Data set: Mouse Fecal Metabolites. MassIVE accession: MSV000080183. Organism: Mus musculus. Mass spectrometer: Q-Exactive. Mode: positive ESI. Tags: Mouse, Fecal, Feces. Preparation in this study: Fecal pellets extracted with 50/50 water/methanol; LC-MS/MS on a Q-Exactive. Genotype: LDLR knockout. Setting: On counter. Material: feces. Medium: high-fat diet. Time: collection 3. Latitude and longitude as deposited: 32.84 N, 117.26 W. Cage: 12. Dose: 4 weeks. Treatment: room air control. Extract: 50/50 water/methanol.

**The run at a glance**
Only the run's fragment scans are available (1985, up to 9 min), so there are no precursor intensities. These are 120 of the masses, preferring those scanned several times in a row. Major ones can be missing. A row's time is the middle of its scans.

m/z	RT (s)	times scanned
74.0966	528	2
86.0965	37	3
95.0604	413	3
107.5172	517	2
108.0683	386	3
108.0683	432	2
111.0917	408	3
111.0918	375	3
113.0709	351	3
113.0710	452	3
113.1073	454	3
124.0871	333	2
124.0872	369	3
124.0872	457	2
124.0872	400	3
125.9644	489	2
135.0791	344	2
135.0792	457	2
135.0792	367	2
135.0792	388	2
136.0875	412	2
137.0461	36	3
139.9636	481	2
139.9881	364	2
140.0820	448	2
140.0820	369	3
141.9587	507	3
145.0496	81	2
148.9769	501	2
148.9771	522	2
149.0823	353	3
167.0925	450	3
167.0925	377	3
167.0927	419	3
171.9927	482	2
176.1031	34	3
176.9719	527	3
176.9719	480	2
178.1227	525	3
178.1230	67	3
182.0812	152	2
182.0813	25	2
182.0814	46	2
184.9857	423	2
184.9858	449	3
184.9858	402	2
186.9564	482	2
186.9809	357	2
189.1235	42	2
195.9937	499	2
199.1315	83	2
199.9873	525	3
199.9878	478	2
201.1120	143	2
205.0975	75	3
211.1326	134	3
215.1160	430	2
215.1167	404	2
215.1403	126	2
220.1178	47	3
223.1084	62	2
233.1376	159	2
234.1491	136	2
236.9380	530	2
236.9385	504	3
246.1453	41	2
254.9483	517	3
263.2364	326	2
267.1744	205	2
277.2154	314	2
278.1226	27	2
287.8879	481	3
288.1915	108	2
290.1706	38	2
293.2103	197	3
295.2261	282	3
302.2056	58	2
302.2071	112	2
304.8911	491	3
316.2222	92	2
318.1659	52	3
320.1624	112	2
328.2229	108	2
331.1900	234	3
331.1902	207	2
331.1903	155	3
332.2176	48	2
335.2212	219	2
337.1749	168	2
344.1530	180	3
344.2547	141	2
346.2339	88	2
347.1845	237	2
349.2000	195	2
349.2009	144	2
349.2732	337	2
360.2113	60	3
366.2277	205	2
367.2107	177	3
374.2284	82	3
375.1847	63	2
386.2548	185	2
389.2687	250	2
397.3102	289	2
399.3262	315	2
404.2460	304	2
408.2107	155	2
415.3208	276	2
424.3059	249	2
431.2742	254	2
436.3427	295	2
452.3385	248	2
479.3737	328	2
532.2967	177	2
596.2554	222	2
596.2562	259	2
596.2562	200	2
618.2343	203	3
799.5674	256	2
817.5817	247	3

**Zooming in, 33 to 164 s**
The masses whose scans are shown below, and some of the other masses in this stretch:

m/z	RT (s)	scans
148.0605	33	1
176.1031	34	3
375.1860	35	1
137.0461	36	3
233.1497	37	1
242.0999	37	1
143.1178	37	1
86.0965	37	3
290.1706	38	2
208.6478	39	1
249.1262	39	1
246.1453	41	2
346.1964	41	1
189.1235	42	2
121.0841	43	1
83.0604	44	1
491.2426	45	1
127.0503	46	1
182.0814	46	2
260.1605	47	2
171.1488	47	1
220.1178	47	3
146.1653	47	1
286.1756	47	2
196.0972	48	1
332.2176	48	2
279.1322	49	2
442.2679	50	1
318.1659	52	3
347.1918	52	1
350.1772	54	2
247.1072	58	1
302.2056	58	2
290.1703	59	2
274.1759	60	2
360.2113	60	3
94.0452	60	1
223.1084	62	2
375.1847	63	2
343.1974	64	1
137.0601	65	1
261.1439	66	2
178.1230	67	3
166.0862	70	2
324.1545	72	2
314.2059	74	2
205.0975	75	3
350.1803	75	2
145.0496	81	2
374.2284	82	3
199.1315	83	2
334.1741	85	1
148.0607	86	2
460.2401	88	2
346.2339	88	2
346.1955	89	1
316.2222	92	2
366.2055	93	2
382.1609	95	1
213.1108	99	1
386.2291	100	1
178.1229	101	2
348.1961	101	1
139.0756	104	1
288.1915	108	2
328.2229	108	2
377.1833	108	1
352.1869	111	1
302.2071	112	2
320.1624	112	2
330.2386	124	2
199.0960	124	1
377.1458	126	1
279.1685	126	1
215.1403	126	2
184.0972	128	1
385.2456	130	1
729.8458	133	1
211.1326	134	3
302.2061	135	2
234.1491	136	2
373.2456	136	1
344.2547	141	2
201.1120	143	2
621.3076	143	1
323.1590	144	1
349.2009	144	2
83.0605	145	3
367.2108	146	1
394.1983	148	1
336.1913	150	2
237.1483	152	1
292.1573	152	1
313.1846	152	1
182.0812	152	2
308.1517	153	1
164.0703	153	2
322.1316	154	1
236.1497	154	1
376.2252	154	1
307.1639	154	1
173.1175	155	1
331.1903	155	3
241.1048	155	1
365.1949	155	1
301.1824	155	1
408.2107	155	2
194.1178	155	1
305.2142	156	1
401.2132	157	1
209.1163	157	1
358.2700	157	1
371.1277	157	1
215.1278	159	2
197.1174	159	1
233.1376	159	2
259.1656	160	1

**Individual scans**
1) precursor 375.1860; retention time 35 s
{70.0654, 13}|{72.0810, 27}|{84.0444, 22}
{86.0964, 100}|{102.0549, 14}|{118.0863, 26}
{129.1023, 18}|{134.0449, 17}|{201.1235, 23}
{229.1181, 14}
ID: Ion formula probably C15H27N4O7+.
Peaks: 70.0654 = C4H8N+; 72.0810 = C4H10N+; 84.0444 = C4H6NO+; 86.0964 = C5H12N+; 102.0549 = C4H8NO2+; 118.0863 = C5H12NO2+; 129.1023 = C6H13N2O+; 134.0449 = C4H8NO4+; 201.1235 = C9H17N2O3+; 229.1181 = C10H17N2O4+

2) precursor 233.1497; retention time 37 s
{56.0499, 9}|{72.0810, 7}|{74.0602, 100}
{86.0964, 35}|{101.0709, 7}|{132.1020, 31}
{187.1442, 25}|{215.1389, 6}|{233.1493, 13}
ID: C10H21N2O4+; most likely C10H20N2O4 as [M+H]+. No structure assigned. Class: Carboxylic acids and derivatives.
Peaks: 56.0499 = C3H6N+; 72.0810 = C4H10N+; 74.0602 = C3H8NO+; 86.0964 = C5H12N+; 101.0709 = C4H9N2O+; 132.1020 = C6H14NO2+; 187.1442 = C9H19N2O2+ (CH2O2 lost); 215.1389 = C10H19N2O3+ (H2O lost); 233.1493 = precursor

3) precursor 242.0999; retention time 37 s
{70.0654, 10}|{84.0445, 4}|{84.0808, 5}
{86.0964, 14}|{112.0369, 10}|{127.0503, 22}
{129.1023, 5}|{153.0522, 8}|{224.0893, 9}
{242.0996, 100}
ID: Ion formula C9H17NNaO5+; adduct and structure open.
Peaks: 70.0654 = C4H8N+; 84.0445 = C4H6NO+; 84.0808 = C5H10N+; 86.0964 = C5H12N+; 112.0369 = C3H7NNaO2+; 153.0522 = C6H10NaO3+ (C3H7NO2 lost); 224.0893 = C9H15NNaO4+ (H2O lost); 242.0996 = precursor

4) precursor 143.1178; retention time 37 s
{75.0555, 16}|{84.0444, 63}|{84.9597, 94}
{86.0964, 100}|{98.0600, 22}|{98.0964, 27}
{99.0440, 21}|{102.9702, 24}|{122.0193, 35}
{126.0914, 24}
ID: Ion formula probably C7H15N2O+.
Peaks: 75.0555 = C2H7N2O+ (C5H8 lost); 84.0444 = C4H6NO+ (C3H9N lost); 86.0964 = C5H12N+ (C2H3NO lost); 98.0600 = C5H8NO+ (C2H7N lost); 98.0964 = C6H12N+ (CH3NO lost); 126.0914 = C7H12NO+ (NH3 lost)

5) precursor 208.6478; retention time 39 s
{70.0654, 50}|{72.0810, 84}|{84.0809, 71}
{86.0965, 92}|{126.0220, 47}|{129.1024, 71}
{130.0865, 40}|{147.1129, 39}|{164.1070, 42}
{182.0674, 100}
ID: No annotation.

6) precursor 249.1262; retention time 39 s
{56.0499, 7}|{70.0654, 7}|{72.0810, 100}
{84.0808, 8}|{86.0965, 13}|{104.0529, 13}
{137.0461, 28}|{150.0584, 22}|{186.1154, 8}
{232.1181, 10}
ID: C10H21N2O3S+; most likely C10H20N2O3S as [M+H]+. No structure assigned. Class: Carboxylic acids and derivatives.
Peaks: 56.0499 = C3H6N+; 70.0654 = C4H8N+; 72.0810 = C4H10N+; 84.0808 = C5H10N+; 86.0965 = C5H12N+; 104.0529 = C4H10NS+; 150.0584 = C5H12NO2S+ (C5H9NO lost)

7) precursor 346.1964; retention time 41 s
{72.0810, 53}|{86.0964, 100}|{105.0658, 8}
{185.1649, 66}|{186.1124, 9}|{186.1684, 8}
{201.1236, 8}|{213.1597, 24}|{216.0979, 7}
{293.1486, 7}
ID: C15H28N3O6+; most likely C15H27N3O6 as [M+H]+. No structure assigned. Class: Polypeptides.
Peaks: 72.0810 = C4H10N+; 86.0964 = C5H12N+; 105.0658 = C3H9N2O2+; 185.1649 = C10H21N2O+; 186.1124 = C9H16NO3+; 201.1236 = C9H17N2O3+; 213.1597 = C11H21N2O2+; 216.0979 = C8H14N3O4+; 293.1486 = C15H21N2O4+ (2 H2O + NH3 lost)
Chance of each structure for C15H27N3O6 [M+H]+: Val-Leu-Asp, CC(C)CC(NC(=O)C(N)C(C)C)C(=O)NC(CC(=O)O)C(=O)O (11%); Val-Ile-Asp, CCC(C)C(NC(=O)C(N)C(C)C)C(=O)NC(CC(=O)O)C(=O)O (5%); Leu-Val-Asp, CC(C)CC(N)C(=O)NC(C(=O)NC(CC(=O)O)C(=O)O)C(C)C (3%); none of these (81%)

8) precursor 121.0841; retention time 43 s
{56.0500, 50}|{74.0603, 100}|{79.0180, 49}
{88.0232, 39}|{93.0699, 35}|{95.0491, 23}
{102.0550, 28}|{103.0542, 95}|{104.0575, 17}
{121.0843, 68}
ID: Ion formula C8H10N+; adduct and structure open. What was isolated is the M+1 isotope of that ion.

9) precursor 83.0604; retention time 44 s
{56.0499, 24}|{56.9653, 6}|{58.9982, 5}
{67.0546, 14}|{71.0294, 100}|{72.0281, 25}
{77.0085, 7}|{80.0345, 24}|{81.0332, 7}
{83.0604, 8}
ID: Ion formula C4H7N2+; adduct and structure open. May be an in-source fragment. Much of the strong signal is not assigned to this ion.

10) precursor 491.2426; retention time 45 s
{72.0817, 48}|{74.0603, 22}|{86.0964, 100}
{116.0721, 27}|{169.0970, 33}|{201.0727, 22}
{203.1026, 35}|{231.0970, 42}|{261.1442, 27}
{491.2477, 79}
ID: Low-mass fragments fit 86.0964 C5H12N+, 74.0603 C3H8NO+, 72.0817 C4H10N+.

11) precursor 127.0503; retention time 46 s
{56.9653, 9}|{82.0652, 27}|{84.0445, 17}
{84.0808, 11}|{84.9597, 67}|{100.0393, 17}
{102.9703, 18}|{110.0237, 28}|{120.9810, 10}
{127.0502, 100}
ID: Losses from the precursor: NH3 to 110.0237, HCN to 100.0393, HNCO to 84.0445. Low-mass fragments fit 110.0237 C5H4NO2+, 100.0393 C4H6NO2+, 84.0445 C4H6NO+.

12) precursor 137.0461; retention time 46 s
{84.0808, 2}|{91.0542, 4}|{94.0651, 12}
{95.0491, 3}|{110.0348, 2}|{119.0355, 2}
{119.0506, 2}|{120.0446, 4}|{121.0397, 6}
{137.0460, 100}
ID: C5H5N4O+; most likely C5H4N4O as [M+H]+. No structure assigned.

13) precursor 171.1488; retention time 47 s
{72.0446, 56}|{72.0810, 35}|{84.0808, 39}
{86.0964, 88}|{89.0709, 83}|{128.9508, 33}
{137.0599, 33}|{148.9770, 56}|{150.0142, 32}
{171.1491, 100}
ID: Ion formula probably C9H19N2O+.
Peaks: 72.0446 = C3H6NO+ (C6H13N lost); 72.0810 = C4H10N+ (C5H9NO lost); 84.0808 = C5H10N+ (C4H9NO lost); 86.0964 = C5H12N+ (C4H7NO lost); 89.0709 = C3H9N2O+ (C6H10 lost); 171.1491 = precursor

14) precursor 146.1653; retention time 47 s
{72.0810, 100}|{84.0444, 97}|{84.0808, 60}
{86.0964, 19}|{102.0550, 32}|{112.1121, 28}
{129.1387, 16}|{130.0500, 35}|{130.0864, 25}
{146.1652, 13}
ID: C7H19N3, seen as [M+H]+; assigned to spermidine, NCCCCNCCCN. Much of the strong signal is not assigned to this ion.

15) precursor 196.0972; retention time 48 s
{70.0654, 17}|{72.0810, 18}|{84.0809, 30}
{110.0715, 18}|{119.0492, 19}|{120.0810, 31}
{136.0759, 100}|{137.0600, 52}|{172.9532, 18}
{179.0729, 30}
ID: Tentatively Tyrosine methyl ester, COC(=O)C(N)Cc1ccc(O)cc1 (C10H13NO3, [M+H]+).
Peaks: 70.0654 = C4H8N+; 72.0810 = C4H10N+; 84.0809 = C5H10N+; 119.0492 = C8H7O+ (C2H7NO2 lost); 120.0810 = C8H10N+ (C2H4O3 lost); 136.0759 = C8H10NO+ (C2H4O2 lost); 137.0600 = C8H9O2+ (C2H5NO lost)
Chance of each structure for C10H13NO3 [M+H]+: Tyrosine methyl ester, COC(=O)C(N)Cc1ccc(O)cc1 (57%); none of these (43%)

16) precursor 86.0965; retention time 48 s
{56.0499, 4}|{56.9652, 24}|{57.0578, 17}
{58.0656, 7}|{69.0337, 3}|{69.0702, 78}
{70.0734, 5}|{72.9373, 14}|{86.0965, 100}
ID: C5H12N+; most likely C5H11N as [M+H]+. No structure assigned. This scan alone may not settle the call.
Peaks: 56.0499 = C3H6N+ (C2H6 lost); 58.0656 = C3H8N+ (C2H4 lost); 69.0702 = C5H9+ (NH3 lost); 86.0965 = precursor
Chance of each structure for C5H11N [M+H]+: Piperidine, C1CCNCC1 (14%); pentan-2-imine, CCCC(C)=N (6%); none of these (80%)

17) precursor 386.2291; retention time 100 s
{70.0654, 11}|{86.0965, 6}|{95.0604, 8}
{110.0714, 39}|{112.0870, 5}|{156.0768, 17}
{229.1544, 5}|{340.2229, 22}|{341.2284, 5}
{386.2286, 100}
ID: Ion formula probably C18H32N3O6+. Class: Carboxylic acids and derivatives.
Peaks: 70.0654 = C4H8N+; 86.0965 = C5H12N+; 95.0604 = C5H7N2+; 110.0714 = C5H8N3+; 112.0870 = C5H10N3+; 156.0768 = C6H10N3O2+; 229.1544 = C11H21N2O3+; 340.2229 = C17H30N3O4+ (CH2O2 lost); 386.2286 = precursor

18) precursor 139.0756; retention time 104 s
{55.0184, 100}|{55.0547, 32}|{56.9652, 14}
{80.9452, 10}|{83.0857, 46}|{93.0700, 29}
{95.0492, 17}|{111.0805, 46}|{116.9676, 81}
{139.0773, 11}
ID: Ion formula C8H11O2+; adduct and structure open.
Peaks: 55.0184 = C3H3O+ (C5H8O lost); 55.0547 = C4H7+ (C4H4O2 lost); 83.0857 = C6H11+ (C2O2 lost); 93.0700 = C7H9+ (CH2O2 lost); 95.0492 = C6H7O+ (C2H4O lost); 111.0805 = C7H11O+ (CO lost)

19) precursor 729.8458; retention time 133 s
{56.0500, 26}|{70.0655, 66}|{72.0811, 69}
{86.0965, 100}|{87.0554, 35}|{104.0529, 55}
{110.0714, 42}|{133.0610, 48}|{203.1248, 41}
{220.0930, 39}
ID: Low-mass fragments fit 87.0554 C3H7N2O+, 86.0965 C5H12N+, 72.0811 C4H10N+, 70.0655 C4H8N+, 56.0500 C3H6N+.

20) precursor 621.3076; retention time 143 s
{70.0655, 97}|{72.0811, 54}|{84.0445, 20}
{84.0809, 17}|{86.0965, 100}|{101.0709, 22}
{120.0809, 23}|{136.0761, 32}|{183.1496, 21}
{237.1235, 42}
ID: Low-mass fragments fit 120.0809 C8H10N+, 101.0709 C4H9N2O+, 86.0965 C5H12N+, 84.0809 C5H10N+, 84.0445 C4H6NO+, 72.0811 C4H10N+, 70.0655 C4H8N+.

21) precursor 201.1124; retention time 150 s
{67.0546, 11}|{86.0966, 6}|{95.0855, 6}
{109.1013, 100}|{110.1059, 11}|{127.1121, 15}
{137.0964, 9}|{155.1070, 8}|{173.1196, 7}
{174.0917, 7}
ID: Ion formula C10H17O4+; adduct and structure open. May be an in-source fragment.
Peaks: 67.0546 = C5H7+; 95.0855 = C7H11+; 109.1013 = C8H13+ (C2H4O4 lost); 127.1121 = C8H15O+ (C2H2O3 lost); 137.0964 = C9H13O+ (CH2O2 + H2O lost); 155.1070 = C9H15O2+ (CH2O2 lost)

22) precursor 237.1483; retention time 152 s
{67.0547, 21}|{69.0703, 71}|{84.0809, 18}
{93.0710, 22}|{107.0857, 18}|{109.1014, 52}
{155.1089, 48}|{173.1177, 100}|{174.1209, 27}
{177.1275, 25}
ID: Losses from the precursor: C2H4O2 to 177.1275. Low-mass fragments fit 109.1014 C8H13+, 107.0857 C8H11+, 93.0710 C7H9+, 84.0809 C5H10N+, 69.0703 C5H9+, 67.0547 C5H7+.

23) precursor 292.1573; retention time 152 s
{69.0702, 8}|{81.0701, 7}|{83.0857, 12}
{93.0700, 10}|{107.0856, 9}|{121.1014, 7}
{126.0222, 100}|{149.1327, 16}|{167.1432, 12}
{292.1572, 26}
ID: Tentatively the lipid FA 11:1 amide of taurine (C13H25NO4S, [M+H]+).
Peaks: 69.0702 = C5H9+; 81.0701 = C6H9+; 83.0857 = C6H11+; 93.0700 = C7H9+; 107.0856 = C8H11+; 121.1014 = C9H13+; 126.0222 = C2H8NO3S+; 149.1327 = C11H17+; 167.1432 = C11H19O+; 292.1572 = precursor

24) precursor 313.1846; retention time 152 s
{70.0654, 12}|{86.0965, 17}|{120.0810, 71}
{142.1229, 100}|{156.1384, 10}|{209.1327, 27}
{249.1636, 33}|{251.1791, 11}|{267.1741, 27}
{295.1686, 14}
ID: Low-mass fragments fit 86.0965 C5H12N+, 70.0654 C4H8N+.

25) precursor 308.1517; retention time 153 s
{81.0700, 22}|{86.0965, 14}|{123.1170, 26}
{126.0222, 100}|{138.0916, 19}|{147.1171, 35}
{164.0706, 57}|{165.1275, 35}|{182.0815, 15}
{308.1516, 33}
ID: C13H26NO5S+; most likely C13H25NO5S as [M+H]+. No structure assigned.
Peaks: 81.0700 = C6H9+; 86.0965 = C5H12N+; 123.1170 = C9H15+; 126.0222 = C2H8NO3S+; 138.0916 = C8H12NO+; 147.1171 = C11H15+; 164.0706 = C9H10NO2+; 165.1275 = C11H17O+; 308.1516 = precursor

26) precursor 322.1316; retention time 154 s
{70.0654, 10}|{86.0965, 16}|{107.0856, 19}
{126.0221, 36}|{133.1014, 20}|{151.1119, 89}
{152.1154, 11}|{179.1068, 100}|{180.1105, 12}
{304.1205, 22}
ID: Ion formula probably C13H24NO6S+.
Peaks: 70.0654 = C4H8N+; 86.0965 = C5H12N+; 107.0856 = C8H11+; 126.0221 = C2H8NO3S+; 133.1014 = C10H13+; 151.1119 = C10H15O+; 179.1068 = C11H15O2+; 304.1205 = C13H22NO5S+ (H2O lost)

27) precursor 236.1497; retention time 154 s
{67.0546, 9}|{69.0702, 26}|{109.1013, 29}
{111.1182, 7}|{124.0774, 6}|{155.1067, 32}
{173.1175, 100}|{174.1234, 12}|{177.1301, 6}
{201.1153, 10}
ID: C10H22NO5+; most likely C10H18O5 as [M+NH4]+. No structure assigned.
Peaks: 67.0546 = C5H7+; 69.0702 = C5H9+; 109.1013 = C8H13+; 155.1067 = C9H15O2+; 173.1175 = C9H17O3+ (CH5NO2 lost)
Chance of each structure for C10H18O5 [M+NH4]+: 2-Hydroxydecanedioic acid, O=C(O)CCCCCCCC(O)C(=O)O (24%); none of these (76%)

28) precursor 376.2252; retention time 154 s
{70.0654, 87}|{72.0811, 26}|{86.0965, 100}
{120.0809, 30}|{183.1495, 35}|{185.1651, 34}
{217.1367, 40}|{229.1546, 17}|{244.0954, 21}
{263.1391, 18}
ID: C20H30N3O4+; most likely C20H29N3O4 as [M+H]+. No structure assigned.
Peaks: 70.0654 = C4H8N+; 72.0811 = C4H10N+; 86.0965 = C5H12N+; 120.0809 = C8H10N+; 183.1495 = C10H19N2O+; 185.1651 = C10H21N2O+; 229.1546 = C11H21N2O3+; 244.0954 = C14H14NO3+; 263.1391 = C14H19N2O3+

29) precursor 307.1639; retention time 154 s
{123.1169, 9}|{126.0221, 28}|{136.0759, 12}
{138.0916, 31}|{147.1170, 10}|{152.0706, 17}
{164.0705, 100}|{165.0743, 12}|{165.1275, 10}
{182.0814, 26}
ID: Ion formula probably C14H24N2NaO4+. This ion alone may not settle the call.
Peaks: 123.1169 = C9H15+; 136.0759 = C8H10NO+; 138.0916 = C8H12NO+; 147.1170 = C11H15+; 152.0706 = C8H10NO2+; 164.0705 = C9H10NO2+; 165.1275 = C11H17O+; 182.0814 = C9H12NO3+

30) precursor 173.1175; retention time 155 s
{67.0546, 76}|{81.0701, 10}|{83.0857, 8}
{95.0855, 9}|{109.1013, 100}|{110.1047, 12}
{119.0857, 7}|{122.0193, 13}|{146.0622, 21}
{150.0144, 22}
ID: Ion formula C9H17O3+; adduct and structure open. May be an in-source fragment.
Peaks: 67.0546 = C5H7+; 81.0701 = C6H9+ (C3H8O3 lost); 83.0857 = C6H11+ (C3H6O3 lost); 95.0855 = C7H11+ (C2H6O3 lost); 109.1013 = C8H13+ (CH2O2 + H2O lost); 119.0857 = C9H11+ (3 H2O lost)

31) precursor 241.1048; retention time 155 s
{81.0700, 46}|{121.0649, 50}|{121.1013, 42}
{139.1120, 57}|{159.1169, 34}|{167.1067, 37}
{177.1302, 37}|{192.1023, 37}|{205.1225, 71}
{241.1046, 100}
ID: Comes out with scan 27, and together they fit one molecule, C10H18O5, as [M+NH4]+ there and [M+Na]+ here. From this scan alone: Low-mass fragments fit 81.0700 C6H9+.

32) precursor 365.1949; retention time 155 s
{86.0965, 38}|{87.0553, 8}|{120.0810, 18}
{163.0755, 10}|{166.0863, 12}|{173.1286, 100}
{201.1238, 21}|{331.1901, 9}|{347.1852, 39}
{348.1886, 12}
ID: Losses from the precursor: H2O to 347.1852. Low-mass fragments fit 120.0810 C8H10N+, 87.0553 C3H7N2O+, 86.0965 C5H12N+.

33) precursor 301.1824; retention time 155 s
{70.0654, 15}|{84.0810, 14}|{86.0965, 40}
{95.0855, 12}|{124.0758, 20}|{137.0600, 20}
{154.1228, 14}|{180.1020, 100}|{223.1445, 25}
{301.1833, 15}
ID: Low-mass fragments fit 95.0855 C7H11+, 86.0965 C5H12N+, 84.0810 C5H10N+, 70.0654 C4H8N+.

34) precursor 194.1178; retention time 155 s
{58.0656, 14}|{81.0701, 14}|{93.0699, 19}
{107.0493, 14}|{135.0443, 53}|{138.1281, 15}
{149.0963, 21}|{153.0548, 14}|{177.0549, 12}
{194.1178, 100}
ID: Ion formula C11H16NO2+; adduct and structure open.
Peaks: 58.0656 = C3H8N+; 81.0701 = C6H9+; 93.0699 = C7H9+; 107.0493 = C7H7O+ (C4H9NO lost); 135.0443 = C8H7O2+ (C3H9N lost); 138.1281 = C9H16N+ (C2O2 lost); 149.0963 = C10H13O+ (CH3NO lost); 194.1178 = precursor

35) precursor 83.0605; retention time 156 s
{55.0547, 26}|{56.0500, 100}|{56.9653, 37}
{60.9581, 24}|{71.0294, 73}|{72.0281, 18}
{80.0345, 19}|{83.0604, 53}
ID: Ion formula C4H7N2+; adduct and structure open. This scan alone may not settle the call.

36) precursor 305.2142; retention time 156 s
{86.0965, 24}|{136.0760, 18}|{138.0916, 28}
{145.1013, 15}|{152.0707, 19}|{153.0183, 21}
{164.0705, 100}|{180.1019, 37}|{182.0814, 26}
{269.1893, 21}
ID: Low-mass fragments fit 86.0965 C5H12N+.

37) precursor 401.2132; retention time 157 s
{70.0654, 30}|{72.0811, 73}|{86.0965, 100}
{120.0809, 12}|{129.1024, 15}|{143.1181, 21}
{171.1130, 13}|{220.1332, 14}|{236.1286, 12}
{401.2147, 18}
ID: Low-mass fragments fit 120.0809 C8H10N+, 86.0965 C5H12N+, 72.0811 C4H10N+, 70.0654 C4H8N+.

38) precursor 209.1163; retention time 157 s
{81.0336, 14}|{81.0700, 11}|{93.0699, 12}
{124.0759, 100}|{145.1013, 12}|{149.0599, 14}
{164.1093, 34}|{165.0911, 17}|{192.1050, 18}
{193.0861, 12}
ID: Ion formula C12H17O3+; adduct and structure open. Much of the strong signal is not assigned to this ion.

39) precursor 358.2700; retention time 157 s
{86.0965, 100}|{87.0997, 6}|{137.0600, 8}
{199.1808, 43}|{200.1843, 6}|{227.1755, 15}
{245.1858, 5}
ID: C18H36N3O4+; most likely C18H35N3O4 as [M+H]+. No structure assigned.
Peaks: 86.0965 = C5H12N+; 137.0600 = C8H9O2+; 199.1808 = C11H23N2O+; 227.1755 = C12H23N2O2+; 245.1858 = C12H25N2O3+
Chance of each structure for C18H35N3O4 [M+H]+: Leu-leu-leu, CC(C)CC(N)C(=O)NC(CC(C)C)C(=O)NC(CC(C)C)C(=O)O (15%); Ile-Ile-Ile, CCC(C)C(N)C(=O)NC(C(=O)NC(C(=O)O)C(C)CC)C(C)CC (4%); none of these (81%)

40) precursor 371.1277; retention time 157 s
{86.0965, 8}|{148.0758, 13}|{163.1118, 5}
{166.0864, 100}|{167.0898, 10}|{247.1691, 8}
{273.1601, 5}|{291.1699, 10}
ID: Tentative formulas, best first: C16H23N2O6S+ 0.15. Losses from the precursor: SO3 to 291.1699. Low-mass fragments fit 86.0965 C5H12N+.

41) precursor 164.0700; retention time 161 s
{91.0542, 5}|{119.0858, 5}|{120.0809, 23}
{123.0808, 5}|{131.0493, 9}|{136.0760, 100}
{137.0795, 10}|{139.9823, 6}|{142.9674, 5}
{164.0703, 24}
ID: [M+H-H2O]+ of C9H11NO3; a weak lead is Tyrosine, NC(Cc1ccc(O)cc1)C(=O)O or something close to it.
Peaks: 91.0542 = C7H7+ (C2H3NO2 lost); 120.0809 = C8H10N+ (CO2 lost); 136.0760 = C8H10NO+ (CO lost); 164.0703 = precursor
Chance of each structure for C9H11NO3 [M+H-H2O]+: Tyrosine, NC(Cc1ccc(O)cc1)C(=O)O (7%); 3-Hydroxyphenylalanine, NC(Cc1cccc(O)c1)C(=O)O (3%); none of these (90%)

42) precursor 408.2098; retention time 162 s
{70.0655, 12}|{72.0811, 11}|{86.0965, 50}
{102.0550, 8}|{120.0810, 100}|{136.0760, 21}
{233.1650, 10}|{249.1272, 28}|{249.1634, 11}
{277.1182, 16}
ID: C20H30N3O6+; most likely C20H29N3O6 as [M+H]+. No structure assigned. Class: Polypeptides.
Peaks: 70.0655 = C4H8N+; 72.0811 = C4H10N+; 86.0965 = C5H12N+; 102.0550 = C4H8NO2+; 120.0810 = C8H10N+; 136.0760 = C8H10NO+; 233.1650 = C14H21N2O+; 249.1272 = C18H17O+; 249.1634 = C19H21+; 277.1182 = C14H17N2O4+
Chance of each structure for C20H29N3O6 [M+H]+: Glu-Phe-Ile, CCC(C)C(NC(=O)C(Cc1ccccc1)NC(=O)C(N)CCC(=O)O)C(=O)O (10%); Glu-Ile-Phe, CCC(C)C(NC(=O)C(N)CCC(=O)O)C(=O)NC(Cc1ccccc1)C(=O)O (7%); none of these (83%)

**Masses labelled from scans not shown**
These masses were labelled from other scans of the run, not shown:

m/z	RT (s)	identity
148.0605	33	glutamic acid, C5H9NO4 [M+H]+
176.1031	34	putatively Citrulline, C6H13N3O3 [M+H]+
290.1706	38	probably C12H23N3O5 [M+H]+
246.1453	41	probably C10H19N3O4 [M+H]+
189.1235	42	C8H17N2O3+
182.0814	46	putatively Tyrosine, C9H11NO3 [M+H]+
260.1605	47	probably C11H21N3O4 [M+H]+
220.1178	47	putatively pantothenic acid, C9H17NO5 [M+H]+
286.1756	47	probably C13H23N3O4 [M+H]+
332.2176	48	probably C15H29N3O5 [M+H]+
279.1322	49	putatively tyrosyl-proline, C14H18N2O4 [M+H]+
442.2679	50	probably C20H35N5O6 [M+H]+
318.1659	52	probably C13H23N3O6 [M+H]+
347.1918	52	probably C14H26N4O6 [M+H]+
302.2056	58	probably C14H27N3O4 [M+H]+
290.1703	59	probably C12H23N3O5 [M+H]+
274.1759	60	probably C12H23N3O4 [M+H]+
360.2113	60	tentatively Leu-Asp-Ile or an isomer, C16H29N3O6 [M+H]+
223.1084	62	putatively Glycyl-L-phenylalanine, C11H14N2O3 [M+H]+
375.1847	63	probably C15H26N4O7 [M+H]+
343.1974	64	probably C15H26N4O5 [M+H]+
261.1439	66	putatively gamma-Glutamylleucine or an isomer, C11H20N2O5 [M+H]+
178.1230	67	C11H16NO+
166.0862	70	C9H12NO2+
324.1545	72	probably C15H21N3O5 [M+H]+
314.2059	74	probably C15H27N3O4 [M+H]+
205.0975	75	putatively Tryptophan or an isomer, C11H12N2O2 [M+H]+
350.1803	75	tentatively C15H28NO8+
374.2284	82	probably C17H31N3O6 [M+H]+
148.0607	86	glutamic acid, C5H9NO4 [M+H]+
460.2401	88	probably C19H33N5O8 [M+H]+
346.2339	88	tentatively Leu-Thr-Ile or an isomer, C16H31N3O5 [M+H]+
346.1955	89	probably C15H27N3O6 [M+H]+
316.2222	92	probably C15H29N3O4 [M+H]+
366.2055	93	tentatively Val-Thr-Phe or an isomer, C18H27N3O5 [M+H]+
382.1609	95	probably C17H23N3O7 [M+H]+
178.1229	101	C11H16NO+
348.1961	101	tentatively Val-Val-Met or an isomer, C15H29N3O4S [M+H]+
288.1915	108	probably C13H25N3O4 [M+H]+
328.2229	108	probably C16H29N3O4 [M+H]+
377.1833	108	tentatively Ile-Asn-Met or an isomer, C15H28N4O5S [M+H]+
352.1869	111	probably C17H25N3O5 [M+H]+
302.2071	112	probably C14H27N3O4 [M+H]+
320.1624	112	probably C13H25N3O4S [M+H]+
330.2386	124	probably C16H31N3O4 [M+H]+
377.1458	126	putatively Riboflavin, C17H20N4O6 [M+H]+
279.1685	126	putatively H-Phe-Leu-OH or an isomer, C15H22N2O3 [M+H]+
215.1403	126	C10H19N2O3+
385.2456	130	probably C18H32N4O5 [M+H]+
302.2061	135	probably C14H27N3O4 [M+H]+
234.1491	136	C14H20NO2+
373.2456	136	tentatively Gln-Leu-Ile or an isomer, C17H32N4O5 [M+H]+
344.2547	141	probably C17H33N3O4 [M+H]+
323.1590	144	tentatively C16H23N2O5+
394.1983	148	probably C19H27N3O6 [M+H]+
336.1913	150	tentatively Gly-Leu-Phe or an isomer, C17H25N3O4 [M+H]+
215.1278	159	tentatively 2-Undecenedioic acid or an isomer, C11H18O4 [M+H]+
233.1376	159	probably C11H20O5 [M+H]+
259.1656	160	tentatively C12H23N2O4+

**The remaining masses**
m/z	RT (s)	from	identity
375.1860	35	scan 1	tentatively C15H27N4O7+
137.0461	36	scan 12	probably C5H4N4O [M+H]+
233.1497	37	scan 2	probably C10H20N2O4 [M+H]+
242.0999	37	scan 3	C9H17NNaO5+
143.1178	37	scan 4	tentatively C7H15N2O+
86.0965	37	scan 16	probably C5H11N [M+H]+
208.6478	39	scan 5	unassigned
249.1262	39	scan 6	probably C10H20N2O3S [M+H]+
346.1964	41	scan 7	probably C15H27N3O6 [M+H]+
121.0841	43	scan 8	perhaps an isotope peak of C8H10N+
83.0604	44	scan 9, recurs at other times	probably C4H7N2+ (the spectrum may be mixed) (perhaps background, or a peak's tail)
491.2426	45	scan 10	unassigned
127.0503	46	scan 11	unassigned
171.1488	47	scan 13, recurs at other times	tentatively C9H19N2O+ (perhaps background, or a peak's tail)
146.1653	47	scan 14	likely spermidine, C7H19N3 [M+H]+ (the spectrum may be mixed)
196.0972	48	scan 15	tentatively Tyrosine methyl ester, C10H13NO3 [M+H]+
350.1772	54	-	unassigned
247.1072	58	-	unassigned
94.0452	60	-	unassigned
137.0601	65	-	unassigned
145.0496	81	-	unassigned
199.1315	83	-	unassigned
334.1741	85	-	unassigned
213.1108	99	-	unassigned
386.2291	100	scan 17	tentatively C18H32N3O6+
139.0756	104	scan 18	C8H11O2+
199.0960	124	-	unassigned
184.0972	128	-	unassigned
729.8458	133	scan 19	unassigned
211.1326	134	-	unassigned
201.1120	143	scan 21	C10H17O4+
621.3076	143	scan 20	unassigned
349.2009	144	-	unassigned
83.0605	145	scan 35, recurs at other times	probably C4H7N2+ (perhaps background, or a peak's tail)
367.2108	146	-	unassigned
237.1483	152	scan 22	unassigned
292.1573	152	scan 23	tentatively FA 11:1 amide of taurine, C13H25NO4S [M+H]+
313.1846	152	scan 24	unassigned
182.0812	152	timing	probably [M+H]+ of the molecule that gives 164.0703 (tentatively Tyrosine or an isomer)
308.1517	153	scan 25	probably C13H25NO5S [M+H]+
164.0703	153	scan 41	tentatively Tyrosine or an isomer, C9H11NO3 [M+H-H2O]+
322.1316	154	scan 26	tentatively C13H24NO6S+
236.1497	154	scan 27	probably C10H18O5 [M+NH4]+
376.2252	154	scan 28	probably C20H29N3O4 [M+H]+
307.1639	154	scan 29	tentatively C14H24N2NaO4+
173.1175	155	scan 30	C9H17O3+
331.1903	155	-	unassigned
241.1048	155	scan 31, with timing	probably [M+Na]+ of the molecule that gives 236.1497 (C10H18O5)
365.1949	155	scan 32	unassigned
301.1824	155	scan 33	unassigned
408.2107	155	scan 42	probably C20H29N3O6 [M+H]+
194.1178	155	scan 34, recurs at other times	C11H16NO2+ (perhaps background, or a peak's tail)
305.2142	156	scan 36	unassigned
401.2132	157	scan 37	unassigned
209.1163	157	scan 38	probably C12H17O3+ (the spectrum may be mixed)
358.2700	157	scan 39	probably C18H35N3O4 [M+H]+
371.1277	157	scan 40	unassigned
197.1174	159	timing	probably [M+H-H2O]+ of the molecule that gives 215.1278 (tentatively 2-Undecenedioic acid or an isomer)

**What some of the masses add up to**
- At 153 s, 2 masses probably come from one molecule, tentatively Tyrosine or an isomer (C9H11NO3): 164.0703 [M+H-H2O]+ and 182.0812 [M+H]+.
- At 154 s, 2 masses probably come from one molecule, C10H18O5: 236.1497 [M+NH4]+ and 241.1048 [M+Na]+.
- At 159 s, 2 masses probably come from one molecule, tentatively 2-Undecenedioic acid or an isomer (C11H18O4): 215.1278 [M+H]+ and 197.1174 [M+H-H2O]+.